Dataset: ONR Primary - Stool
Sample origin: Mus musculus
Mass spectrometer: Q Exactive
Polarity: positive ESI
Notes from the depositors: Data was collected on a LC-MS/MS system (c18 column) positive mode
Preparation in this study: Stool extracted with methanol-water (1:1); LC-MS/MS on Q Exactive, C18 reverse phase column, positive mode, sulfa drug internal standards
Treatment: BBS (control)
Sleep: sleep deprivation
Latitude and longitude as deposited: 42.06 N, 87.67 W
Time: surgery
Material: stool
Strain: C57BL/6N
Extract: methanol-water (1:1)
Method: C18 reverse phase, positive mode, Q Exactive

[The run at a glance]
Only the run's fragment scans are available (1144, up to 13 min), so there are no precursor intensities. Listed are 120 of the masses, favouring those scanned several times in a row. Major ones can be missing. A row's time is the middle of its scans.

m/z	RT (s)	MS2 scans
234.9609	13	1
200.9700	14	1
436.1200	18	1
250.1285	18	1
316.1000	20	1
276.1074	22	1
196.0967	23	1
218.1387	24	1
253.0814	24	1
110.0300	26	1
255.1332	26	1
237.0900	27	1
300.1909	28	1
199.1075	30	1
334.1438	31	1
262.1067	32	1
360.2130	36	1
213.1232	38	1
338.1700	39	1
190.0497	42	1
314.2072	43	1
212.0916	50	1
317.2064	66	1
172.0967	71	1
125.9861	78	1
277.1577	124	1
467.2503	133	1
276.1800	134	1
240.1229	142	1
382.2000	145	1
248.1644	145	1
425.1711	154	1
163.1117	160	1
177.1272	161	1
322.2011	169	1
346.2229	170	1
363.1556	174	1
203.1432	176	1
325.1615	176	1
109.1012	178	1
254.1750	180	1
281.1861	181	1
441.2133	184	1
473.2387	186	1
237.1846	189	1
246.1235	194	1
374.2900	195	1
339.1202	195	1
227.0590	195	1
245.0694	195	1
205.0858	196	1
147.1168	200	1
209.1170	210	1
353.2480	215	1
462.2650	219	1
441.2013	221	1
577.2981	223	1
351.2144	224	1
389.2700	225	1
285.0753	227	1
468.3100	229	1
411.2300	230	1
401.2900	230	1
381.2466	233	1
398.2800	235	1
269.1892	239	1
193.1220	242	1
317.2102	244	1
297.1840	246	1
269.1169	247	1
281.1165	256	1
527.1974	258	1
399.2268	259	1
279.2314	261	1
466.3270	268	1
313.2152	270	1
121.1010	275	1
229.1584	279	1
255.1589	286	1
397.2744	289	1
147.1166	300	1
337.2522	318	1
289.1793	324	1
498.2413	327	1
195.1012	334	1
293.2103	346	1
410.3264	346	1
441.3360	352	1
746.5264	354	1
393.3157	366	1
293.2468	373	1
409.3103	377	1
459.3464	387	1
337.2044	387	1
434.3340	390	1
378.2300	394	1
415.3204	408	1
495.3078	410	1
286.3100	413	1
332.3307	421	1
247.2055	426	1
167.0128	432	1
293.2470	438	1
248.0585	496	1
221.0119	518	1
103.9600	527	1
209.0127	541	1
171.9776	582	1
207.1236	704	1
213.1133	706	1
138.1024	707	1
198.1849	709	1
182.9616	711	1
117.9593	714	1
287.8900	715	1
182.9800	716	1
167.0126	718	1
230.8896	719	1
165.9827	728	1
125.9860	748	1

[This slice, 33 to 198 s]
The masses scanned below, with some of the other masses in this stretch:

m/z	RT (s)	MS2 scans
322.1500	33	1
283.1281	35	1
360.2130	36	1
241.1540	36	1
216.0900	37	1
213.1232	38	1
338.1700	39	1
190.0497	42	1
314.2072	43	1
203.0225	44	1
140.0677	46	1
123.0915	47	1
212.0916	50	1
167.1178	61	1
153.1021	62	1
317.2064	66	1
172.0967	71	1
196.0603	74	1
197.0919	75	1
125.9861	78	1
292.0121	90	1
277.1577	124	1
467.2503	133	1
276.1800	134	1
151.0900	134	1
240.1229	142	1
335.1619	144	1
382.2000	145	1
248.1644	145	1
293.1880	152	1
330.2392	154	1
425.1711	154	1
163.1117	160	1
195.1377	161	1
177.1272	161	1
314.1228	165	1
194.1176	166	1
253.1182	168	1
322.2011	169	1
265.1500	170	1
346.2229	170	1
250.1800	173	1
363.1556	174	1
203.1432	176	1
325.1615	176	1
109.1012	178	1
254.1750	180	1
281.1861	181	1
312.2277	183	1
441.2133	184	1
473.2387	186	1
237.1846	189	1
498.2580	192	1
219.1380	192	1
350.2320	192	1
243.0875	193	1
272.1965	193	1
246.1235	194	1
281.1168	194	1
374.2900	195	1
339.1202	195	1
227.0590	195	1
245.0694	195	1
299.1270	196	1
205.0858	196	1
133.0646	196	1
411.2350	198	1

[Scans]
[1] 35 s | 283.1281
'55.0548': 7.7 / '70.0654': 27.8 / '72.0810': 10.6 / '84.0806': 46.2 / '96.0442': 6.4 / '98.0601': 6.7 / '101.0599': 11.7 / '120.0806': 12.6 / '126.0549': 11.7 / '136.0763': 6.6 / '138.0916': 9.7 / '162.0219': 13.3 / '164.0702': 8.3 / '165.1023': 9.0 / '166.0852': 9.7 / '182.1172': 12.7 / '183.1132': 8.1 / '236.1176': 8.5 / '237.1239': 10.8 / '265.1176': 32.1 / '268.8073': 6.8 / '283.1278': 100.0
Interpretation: Composition C13H19N2O5+; not identified further. Confidence 0.93.
Annotated peaks: 55.0548: C4H7+; 70.0654: C4H8N+; 72.0810: C4H10N+; 84.0806: C5H10N+; 96.0442: C5H6NO+; 98.0601: C5H8NO+; 101.0599: C5H9O2+; 120.0806: C8H10N+; 126.0549: C6H8NO2+; 136.0763: C8H10NO+; 138.0916: C8H12NO+; 164.0702: C9H10NO2+; 165.1023: C9H13N2O+; 166.0852: C9H12NO2+; 182.1172: C10H16NO2+; 183.1132: C9H15N2O2+; 237.1239: C12H17N2O3+; 265.1176: C13H17N2O4+; 283.1278: precursor

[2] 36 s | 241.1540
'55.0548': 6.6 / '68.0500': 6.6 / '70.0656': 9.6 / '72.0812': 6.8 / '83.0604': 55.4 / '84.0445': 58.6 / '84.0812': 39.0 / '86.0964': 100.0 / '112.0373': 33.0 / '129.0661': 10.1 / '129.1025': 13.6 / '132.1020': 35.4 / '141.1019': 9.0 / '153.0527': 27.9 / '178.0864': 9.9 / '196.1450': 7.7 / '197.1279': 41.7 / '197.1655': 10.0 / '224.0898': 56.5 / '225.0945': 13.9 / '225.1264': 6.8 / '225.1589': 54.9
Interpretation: Composition C12H21N2O3+; not identified further. Confidence 0.97.
Annotated peaks: 55.0548: C4H7+; 68.0500: C4H6N+; 70.0656: C4H8N+; 72.0812: C4H10N+; 83.0604: C4H7N2+; 84.0445: C4H6NO+; 84.0812: C5H10N+; 86.0964: C5H12N+; 129.0661: C5H9N2O2+; 129.1025: C6H13N2O+; 132.1020: C6H14NO2+; 141.1019: C7H13N2O+; 178.0864: C10H12NO2+; 197.1279: C10H17N2O2+; 197.1655: C11H21N2O+

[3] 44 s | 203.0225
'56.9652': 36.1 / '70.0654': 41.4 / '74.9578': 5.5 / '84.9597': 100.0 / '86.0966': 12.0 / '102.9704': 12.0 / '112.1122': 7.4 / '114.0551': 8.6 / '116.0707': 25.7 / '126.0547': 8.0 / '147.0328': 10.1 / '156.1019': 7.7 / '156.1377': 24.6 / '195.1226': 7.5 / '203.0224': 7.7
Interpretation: Precursor loses C6H10O4 to 56.9652. By mass alone: 126.0547 C6H8NO2+, 114.0551 C5H8NO2+, 70.0654 C4H8N+. Formula: undetermined. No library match.

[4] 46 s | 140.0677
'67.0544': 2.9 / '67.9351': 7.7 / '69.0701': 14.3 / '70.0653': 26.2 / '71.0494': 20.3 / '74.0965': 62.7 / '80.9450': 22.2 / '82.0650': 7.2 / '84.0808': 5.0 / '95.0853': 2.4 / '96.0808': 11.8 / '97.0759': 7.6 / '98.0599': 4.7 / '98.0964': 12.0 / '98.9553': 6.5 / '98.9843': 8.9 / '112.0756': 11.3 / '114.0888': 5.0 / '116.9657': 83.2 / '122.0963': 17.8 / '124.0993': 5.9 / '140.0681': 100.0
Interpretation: Best ion formula, uncertain: C5H11NNaO2+. The call may need more than this one scan.

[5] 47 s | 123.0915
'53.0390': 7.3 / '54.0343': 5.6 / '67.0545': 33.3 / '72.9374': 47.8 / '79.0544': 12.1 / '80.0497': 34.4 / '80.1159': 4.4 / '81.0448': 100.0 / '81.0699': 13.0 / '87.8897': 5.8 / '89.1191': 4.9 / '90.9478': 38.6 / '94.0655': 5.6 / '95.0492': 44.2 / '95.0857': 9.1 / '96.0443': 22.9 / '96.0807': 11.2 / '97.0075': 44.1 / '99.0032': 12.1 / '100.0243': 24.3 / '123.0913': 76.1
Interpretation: Best ion formula, uncertain: C7H11N2+.

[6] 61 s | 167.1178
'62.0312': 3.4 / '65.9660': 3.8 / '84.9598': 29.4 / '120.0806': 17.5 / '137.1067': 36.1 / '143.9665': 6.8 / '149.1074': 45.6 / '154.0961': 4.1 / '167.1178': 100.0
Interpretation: Composition C9H15N2O+; not identified further. Confidence 0.99.
Annotated peaks: 120.0806: C8H10N+; 137.1067: C8H13N2+; 149.1074: C9H13N2+; 167.1178: precursor

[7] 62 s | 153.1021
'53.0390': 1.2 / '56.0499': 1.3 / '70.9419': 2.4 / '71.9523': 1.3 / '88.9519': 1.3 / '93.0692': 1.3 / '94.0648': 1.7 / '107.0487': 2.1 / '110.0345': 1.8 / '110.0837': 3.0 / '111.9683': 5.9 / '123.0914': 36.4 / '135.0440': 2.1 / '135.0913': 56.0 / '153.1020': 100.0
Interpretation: Composition C8H13N2O+; not identified further. Confidence 0.98.
Ranked candidates for C8H12N2O [M+H]+: 0.12 2-(3,6-dimethylpyrazin-2-yl)ethanol, Cc1cnc(C)c(CCO)n1; 0.04 Cc1cnc(CCO)c(C)n1 (in silico); 0.84 something else
Annotated peaks: 123.0914: C7H11N2+; 135.0913: C8H11N2+; 153.1020: precursor

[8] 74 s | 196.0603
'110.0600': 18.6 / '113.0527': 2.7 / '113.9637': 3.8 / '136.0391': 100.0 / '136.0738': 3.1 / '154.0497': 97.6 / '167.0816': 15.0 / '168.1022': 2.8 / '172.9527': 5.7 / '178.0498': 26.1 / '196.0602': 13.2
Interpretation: Ion C9H10NO4+, likely [M+H]+ of C9H9NO4; structure open. Confidence 0.99. Likely class: Benzene and substituted derivatives.
Ranked candidates for C9H9NO4 [M+H]+: 0.33 3-Acetamido-4-hydroxybenzoic acid, CC(=O)Nc1cc(C(=O)O)ccc1O; 0.04 4-acetamido-3-hydroxybenzoic acid, CC(=O)Nc1ccc(C(=O)O)cc1O; 0.63 something else
Annotated peaks: 110.0600: C6H8NO+; 136.0391: C7H6NO2+; 154.0497: C7H8NO3+; 178.0498: C9H8NO3+; 196.0602: precursor

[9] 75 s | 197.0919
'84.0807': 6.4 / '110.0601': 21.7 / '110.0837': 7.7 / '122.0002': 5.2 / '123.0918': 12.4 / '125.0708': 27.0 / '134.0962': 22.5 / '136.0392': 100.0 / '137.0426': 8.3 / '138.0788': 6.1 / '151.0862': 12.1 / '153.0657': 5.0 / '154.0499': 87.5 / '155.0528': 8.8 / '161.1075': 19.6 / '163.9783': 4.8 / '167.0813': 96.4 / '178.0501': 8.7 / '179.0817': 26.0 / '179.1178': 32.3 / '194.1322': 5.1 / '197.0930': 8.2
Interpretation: Ion C9H13N2O3+, likely [M+H]+ of C9H12N2O3; structure open. Confidence 0.77. Likely class: Benzene and substituted derivatives.
Ranked candidates for C9H12N2O3 [M+H]+: 0.17 NCCOC(=O)c1cc(N)ccc1O (in silico); 0.04 Nc1ccc(O)c(C(=O)NCCO)c1 (in silico); 0.79 something else
Annotated peaks: 84.0807: C5H10N+; 110.0601: C6H8NO+; 123.0918: C7H11N2+; 125.0708: C6H9N2O+; 136.0392: C7H6NO2+; 151.0862: C8H11N2O+; 153.0657: C7H9N2O2+; 154.0499: C7H8NO3+; 167.0813: C8H11N2O2+; 179.0817: C9H11N2O2+; 197.0930: precursor

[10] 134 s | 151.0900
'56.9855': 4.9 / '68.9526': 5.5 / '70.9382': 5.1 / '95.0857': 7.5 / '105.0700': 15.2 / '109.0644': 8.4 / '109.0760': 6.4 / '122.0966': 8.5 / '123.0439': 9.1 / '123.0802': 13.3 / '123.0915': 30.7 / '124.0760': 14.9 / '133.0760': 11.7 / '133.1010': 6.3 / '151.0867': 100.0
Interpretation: Formula: undetermined. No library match.

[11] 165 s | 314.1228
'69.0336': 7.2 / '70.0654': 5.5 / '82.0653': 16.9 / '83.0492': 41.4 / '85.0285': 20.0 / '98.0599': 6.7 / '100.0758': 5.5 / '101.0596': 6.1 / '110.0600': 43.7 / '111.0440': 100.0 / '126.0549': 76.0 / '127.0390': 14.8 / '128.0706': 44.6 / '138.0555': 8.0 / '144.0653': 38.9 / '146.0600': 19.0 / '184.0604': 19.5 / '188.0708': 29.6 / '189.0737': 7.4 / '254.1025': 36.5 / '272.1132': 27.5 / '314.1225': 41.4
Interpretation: Composition C14H20NO7+; not identified further. Confidence 0.94.
Annotated peaks: 69.0336: C4H5O+; 70.0654: C4H8N+; 82.0653: C5H8N+; 83.0492: C5H7O+; 85.0285: C4H5O2+; 98.0599: C5H8NO+; 100.0758: C5H10NO+; 101.0596: C5H9O2+; 110.0600: C6H8NO+; 111.0440: C6H7O2+; 126.0549: C6H8NO2+; 127.0390: C6H7O3+; 128.0706: C6H10NO2+; 138.0555: C7H8NO2+; 144.0653: C6H10NO3+; 146.0600: C9H8NO+; 184.0604: C8H10NO4+; 188.0708: C11H10NO2+; 254.1025: C12H16NO5+; 272.1132: C12H18NO6+; 314.1225: precursor

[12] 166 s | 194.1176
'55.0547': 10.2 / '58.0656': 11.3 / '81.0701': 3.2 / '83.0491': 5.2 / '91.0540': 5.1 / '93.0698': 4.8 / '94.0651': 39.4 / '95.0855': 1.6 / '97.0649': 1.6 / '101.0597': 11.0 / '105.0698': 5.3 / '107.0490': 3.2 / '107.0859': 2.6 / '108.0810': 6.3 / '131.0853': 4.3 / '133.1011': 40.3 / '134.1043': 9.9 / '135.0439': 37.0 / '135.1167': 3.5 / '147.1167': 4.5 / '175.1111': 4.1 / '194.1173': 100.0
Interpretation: Composition C11H16NO2+; not identified further. Confidence 1.00.
Ranked candidates for C11H16NO2 [M]+: 0.18 (4-carboxyphenyl)methyl-trimethylazanium, C[N+](C)(C)Cc1ccc(C(=O)O)cc1; 0.04 (3-carboxyphenyl)methyl-trimethylazanium, C[N+](C)(C)Cc1cccc(C(=O)O)c1; 0.78 something else
Annotated peaks: 55.0547: C4H7+; 58.0656: C3H8N+; 81.0701: C6H9+; 83.0491: C5H7O+; 91.0540: C7H7+; 93.0698: C7H9+; 94.0651: C6H8N+; 95.0855: C7H11+; 97.0649: C6H9O+; 101.0597: C5H9O2+; 105.0698: C8H9+; 107.0490: C7H7O+; 107.0859: C8H11+; 108.0810: C7H10N+; 131.0853: C10H11+; 133.1011: C10H13+; 135.0439: C8H7O2+; 135.1167: C10H15+; 194.1173: precursor

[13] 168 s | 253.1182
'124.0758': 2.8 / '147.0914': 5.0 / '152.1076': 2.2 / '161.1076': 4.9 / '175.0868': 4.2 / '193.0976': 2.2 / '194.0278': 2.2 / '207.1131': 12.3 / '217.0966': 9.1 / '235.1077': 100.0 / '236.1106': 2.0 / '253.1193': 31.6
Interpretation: Ion C12H17N2O4+, likely [M+H]+ of C12H16N2O4; structure open. Confidence 0.97.
Ranked candidates for C12H16N2O4 [M+H]+: 0.32 3-ethyl-2,5-pyrazinedipropanoic acid, CCc1nc(CCC(=O)O)cnc1CCC(=O)O; 0.13 Cc1nc(CCC(=O)O)c(C)nc1CCC(=O)O; 0.05 OCC1Cc2nc3c(nc2CO1)C(CO)OCC3; 0.50 something else
Annotated peaks: 147.0914: C9H11N2+; 161.1076: C10H13N2+; 175.0868: C10H11N2O+; 207.1131: C11H15N2O2+; 217.0966: C12H13N2O2+; 235.1077: C12H15N2O3+; 253.1193: precursor

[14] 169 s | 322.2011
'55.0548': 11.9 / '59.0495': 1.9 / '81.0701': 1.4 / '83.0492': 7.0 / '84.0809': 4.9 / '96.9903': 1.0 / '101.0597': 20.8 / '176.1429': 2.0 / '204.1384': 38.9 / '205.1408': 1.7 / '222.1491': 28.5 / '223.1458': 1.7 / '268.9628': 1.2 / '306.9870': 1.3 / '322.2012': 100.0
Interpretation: Composition C18H28NO4+; not identified further. Confidence 1.00.
Annotated peaks: 55.0548: C4H7+; 59.0495: C3H7O+; 83.0492: C5H7O+; 84.0809: C5H10N+; 101.0597: C5H9O2+; 176.1429: C12H18N+; 204.1384: C13H18NO+; 222.1491: C13H20NO2+; 322.2012: precursor

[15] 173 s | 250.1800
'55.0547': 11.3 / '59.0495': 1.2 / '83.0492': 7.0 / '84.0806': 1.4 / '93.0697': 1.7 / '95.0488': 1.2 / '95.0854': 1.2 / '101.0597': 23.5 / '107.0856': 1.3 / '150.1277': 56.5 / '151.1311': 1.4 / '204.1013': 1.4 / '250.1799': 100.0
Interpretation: Composition C15H24NO2+; not identified further. Confidence 1.00.
Annotated peaks: 55.0547: C4H7+; 83.0492: C5H7O+; 101.0597: C5H9O2+; 150.1277: C10H16N+; 250.1799: precursor

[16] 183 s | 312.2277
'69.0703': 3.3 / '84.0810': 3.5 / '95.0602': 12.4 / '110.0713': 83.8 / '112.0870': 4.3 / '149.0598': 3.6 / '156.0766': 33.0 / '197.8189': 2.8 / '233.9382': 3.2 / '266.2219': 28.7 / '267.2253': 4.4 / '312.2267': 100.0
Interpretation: Ion C16H30N3O3+, likely [M+H]+ of C16H29N3O3; structure open. Confidence 0.85. Likely class: Carboxylic acids and derivatives.
Ranked candidates for C16H29N3O3 [M+H]+: 0.05 O=C(O)C(Cc1cnc[nH]1)NCCCCCCCCCCO (in silico); 0.04 CCCCCCCCCC(O)NC(Cc1cnc[nH]1)C(=O)O (in silico); 0.03 CC(CCCCCCCCO)NC(Cc1cnc[nH]1)C(=O)O (in silico); 0.88 something else
Annotated peaks: 84.0810: C5H10N+; 95.0602: C5H7N2+; 110.0713: C5H8N3+; 112.0870: C5H10N3+; 149.0598: C9H9O2+; 156.0766: C6H10N3O2+; 266.2219: C15H28N3O+; 312.2267: precursor

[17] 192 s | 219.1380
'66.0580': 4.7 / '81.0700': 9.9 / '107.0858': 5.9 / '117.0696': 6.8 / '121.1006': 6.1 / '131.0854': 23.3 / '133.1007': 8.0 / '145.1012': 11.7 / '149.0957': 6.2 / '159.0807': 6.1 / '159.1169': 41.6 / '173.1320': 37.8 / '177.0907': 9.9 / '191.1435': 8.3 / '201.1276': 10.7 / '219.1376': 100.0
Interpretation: Composition C14H19O2+; not identified further. Confidence 1.00.
Annotated peaks: 81.0700: C6H9+; 107.0858: C8H11+; 117.0696: C9H9+; 121.1006: C9H13+; 131.0854: C10H11+; 133.1007: C10H13+; 145.1012: C11H13+; 149.0957: C10H13O+; 159.0807: C11H11O+; 159.1169: C12H15+; 173.1320: C13H17+; 177.0907: C11H13O2+; 191.1435: C13H19O+; 201.1276: C14H17O+; 219.1376: precursor

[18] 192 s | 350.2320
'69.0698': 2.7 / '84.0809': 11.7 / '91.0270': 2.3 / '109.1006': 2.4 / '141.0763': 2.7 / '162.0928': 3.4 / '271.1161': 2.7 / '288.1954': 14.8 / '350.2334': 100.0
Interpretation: Composition C20H32NO4+; not identified further. Confidence 0.98.
Annotated peaks: 69.0698: C5H9+; 84.0809: C5H10N+; 109.1006: C8H13+; 288.1954: C18H26NO2+; 350.2334: precursor

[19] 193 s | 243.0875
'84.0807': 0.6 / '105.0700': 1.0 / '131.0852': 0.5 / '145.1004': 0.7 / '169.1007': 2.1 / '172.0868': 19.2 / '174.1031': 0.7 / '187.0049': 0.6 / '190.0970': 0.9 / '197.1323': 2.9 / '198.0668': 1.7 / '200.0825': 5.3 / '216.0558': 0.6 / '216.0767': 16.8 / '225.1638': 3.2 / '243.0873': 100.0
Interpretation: C12H10N4O2, seen as [M+H]+. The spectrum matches lumichrome, Cc1cc2nc3[nH]c(=O)[nH]c(=O)c3nc2cc1C (MSI level 2). Belongs to Pteridines and derivatives.
Annotated peaks: 172.0868: C10H10N3+; 198.0668: C11H8N3O+; 200.0825: C11H10N3O+; 216.0767: C11H10N3O2+; 243.0873: precursor

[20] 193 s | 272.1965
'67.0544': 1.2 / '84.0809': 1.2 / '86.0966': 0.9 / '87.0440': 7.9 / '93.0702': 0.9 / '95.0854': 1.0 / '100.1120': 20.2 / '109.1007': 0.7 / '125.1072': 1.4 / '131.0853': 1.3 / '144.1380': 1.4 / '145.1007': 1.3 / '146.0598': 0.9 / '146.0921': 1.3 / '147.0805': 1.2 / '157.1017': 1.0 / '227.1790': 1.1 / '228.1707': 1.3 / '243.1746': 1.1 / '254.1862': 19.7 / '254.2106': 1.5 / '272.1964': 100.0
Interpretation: Best ion formula, uncertain: C13H26N3O3+. Confidence 0.82.
Annotated peaks: 67.0544: C5H7+; 84.0809: C5H10N+; 86.0966: C5H12N+; 87.0440: C4H7O2+; 93.0702: C7H9+; 95.0854: C7H11+; 100.1120: C6H14N+; 125.1072: C7H13N2+; 131.0853: C10H11+; 144.1380: C8H18NO+; 145.1007: C11H13+; 146.0598: C9H8NO+; 146.0921: C5H12N3O2+; 147.0805: C10H11O+; 157.1017: C12H13+; 228.1707: C11H22N3O2+; 254.1862: C13H24N3O2+; 272.1964: precursor

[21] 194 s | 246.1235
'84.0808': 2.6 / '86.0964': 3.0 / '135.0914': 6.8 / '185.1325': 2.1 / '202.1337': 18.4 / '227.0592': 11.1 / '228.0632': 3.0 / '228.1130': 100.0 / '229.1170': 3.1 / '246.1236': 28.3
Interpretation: Ion C13H16N3O2+, likely [M+H]+ of C13H15N3O2; structure open. Confidence 0.77.
Annotated peaks: 135.0914: C8H11N2+; 202.1337: C12H16N3+; 228.1130: C13H14N3O+; 246.1236: precursor

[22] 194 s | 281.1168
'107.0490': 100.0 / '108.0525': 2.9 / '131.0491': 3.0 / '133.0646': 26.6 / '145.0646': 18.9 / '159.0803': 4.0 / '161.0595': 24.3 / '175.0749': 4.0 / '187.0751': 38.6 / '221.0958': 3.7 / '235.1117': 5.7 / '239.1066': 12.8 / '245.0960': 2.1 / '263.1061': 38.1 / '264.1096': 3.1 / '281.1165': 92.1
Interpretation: Composition C18H17O3+; not identified further. Confidence 1.00.
Annotated peaks: 107.0490: C7H7O+; 133.0646: C9H9O+; 145.0646: C10H9O+; 159.0803: C11H11O+; 161.0595: C10H9O2+; 187.0751: C12H11O2+; 235.1117: C17H15O+; 239.1066: C16H15O2+; 263.1061: C18H15O2+; 281.1165: precursor

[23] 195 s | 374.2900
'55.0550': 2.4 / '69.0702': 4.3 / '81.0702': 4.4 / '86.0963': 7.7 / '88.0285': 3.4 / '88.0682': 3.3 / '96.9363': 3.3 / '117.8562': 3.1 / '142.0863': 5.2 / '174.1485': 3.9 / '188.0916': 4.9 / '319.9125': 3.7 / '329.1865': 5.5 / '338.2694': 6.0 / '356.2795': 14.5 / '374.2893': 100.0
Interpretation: Composition C20H40NO5+; not identified further. Confidence 0.94.
Annotated peaks: 55.0550: C4H7+; 69.0702: C5H9+; 81.0702: C6H9+; 86.0963: C5H12N+; 142.0863: C7H12NO2+; 174.1485: C9H20NO2+; 188.0916: C8H14NO4+; 338.2694: C20H36NO3+; 356.2795: C20H38NO4+; 374.2893: precursor

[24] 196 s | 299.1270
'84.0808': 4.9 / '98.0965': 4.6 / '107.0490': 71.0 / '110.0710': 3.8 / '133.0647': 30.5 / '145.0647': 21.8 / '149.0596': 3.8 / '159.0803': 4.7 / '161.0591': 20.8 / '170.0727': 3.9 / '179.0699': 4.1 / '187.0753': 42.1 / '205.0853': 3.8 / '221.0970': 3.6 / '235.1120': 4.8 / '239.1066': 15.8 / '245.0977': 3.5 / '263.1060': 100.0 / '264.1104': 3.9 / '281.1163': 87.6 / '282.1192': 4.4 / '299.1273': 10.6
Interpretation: Enterolactone, C18H18O4, [M+H]+, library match (level 2). SMILES O=C1OCC(Cc2cccc(O)c2)C1Cc1cccc(O)c1. Compound class: Lignans, neolignans and related compounds > Furanoid lignans.
Annotated peaks: 107.0490: C7H7O+ (piece *Cc1cccc(O)c1); 133.0647: C9H9O+; 145.0647: C10H9O+; 149.0596: C9H9O2+; 159.0803: C11H11O+; 161.0591: C10H9O2+; 179.0699: C10H11O3+; 187.0753: C12H11O2+; 205.0853: C12H13O3+; 235.1120: C17H15O+; 239.1066: C16H15O2+; 263.1060: C18H15O2+; 281.1163: C18H17O3+; 299.1273: precursor

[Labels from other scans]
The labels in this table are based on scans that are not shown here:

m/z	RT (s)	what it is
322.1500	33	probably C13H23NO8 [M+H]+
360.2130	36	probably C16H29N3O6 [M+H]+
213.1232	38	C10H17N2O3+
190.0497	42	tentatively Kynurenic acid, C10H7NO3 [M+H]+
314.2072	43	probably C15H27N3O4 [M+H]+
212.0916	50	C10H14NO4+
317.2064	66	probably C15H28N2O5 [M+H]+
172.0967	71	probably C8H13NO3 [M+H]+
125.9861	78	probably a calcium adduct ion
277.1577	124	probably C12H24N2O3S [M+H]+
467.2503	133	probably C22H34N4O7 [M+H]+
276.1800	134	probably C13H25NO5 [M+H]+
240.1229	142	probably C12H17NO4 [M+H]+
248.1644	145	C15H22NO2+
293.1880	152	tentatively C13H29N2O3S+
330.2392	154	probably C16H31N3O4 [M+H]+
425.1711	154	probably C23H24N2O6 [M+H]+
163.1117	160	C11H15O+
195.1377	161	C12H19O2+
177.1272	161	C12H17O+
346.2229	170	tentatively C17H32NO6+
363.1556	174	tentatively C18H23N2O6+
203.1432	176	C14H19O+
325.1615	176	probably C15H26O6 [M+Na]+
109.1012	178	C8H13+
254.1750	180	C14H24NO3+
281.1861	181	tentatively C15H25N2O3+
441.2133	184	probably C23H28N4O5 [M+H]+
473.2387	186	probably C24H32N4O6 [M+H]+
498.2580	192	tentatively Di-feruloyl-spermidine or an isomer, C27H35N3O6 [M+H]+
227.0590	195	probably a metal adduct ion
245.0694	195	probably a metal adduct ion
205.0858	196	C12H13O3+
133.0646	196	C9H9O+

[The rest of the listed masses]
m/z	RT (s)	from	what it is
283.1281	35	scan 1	C13H19N2O5+
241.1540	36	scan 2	C12H21N2O3+
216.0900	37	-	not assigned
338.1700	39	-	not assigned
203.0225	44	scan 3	not assigned
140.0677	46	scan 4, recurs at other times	tentatively C5H11NNaO2+ (perhaps background, or a peak's tail)
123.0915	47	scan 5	tentatively C7H11N2+
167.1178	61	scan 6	C9H15N2O+
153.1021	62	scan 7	C8H13N2O+
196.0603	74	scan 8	probably C9H9NO4 [M+H]+
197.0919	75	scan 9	probably C9H12N2O3 [M+H]+
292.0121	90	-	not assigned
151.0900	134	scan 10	not assigned
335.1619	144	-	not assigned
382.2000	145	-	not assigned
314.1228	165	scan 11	C14H20NO7+
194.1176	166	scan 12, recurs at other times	C11H16NO2+ (perhaps background, or a peak's tail)
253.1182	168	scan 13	probably C12H16N2O4 [M+H]+
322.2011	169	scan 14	C18H28NO4+
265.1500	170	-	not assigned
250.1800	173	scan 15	C15H24NO2+
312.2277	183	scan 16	probably C16H29N3O3 [M+H]+
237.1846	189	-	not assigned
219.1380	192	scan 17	C14H19O2+
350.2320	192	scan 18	C20H32NO4+
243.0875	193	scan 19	putatively lumichrome, C12H10N4O2 [M+H]+
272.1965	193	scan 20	tentatively C13H26N3O3+
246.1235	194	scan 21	probably C13H15N3O2 [M+H]+
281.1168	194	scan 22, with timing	probably [M+H-H2O]+ of the molecule that gives 299.1270 (putatively Enterolactone)
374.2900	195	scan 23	C20H40NO5+
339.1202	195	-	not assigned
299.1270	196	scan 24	putatively Enterolactone, C18H18O4 [M+H]+
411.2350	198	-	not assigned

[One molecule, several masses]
- At 196 s, 2 masses probably come from one molecule, putatively Enterolactone (C18H18O4): 299.1270 [M+H]+ and 281.1168 [M+H-H2O]+.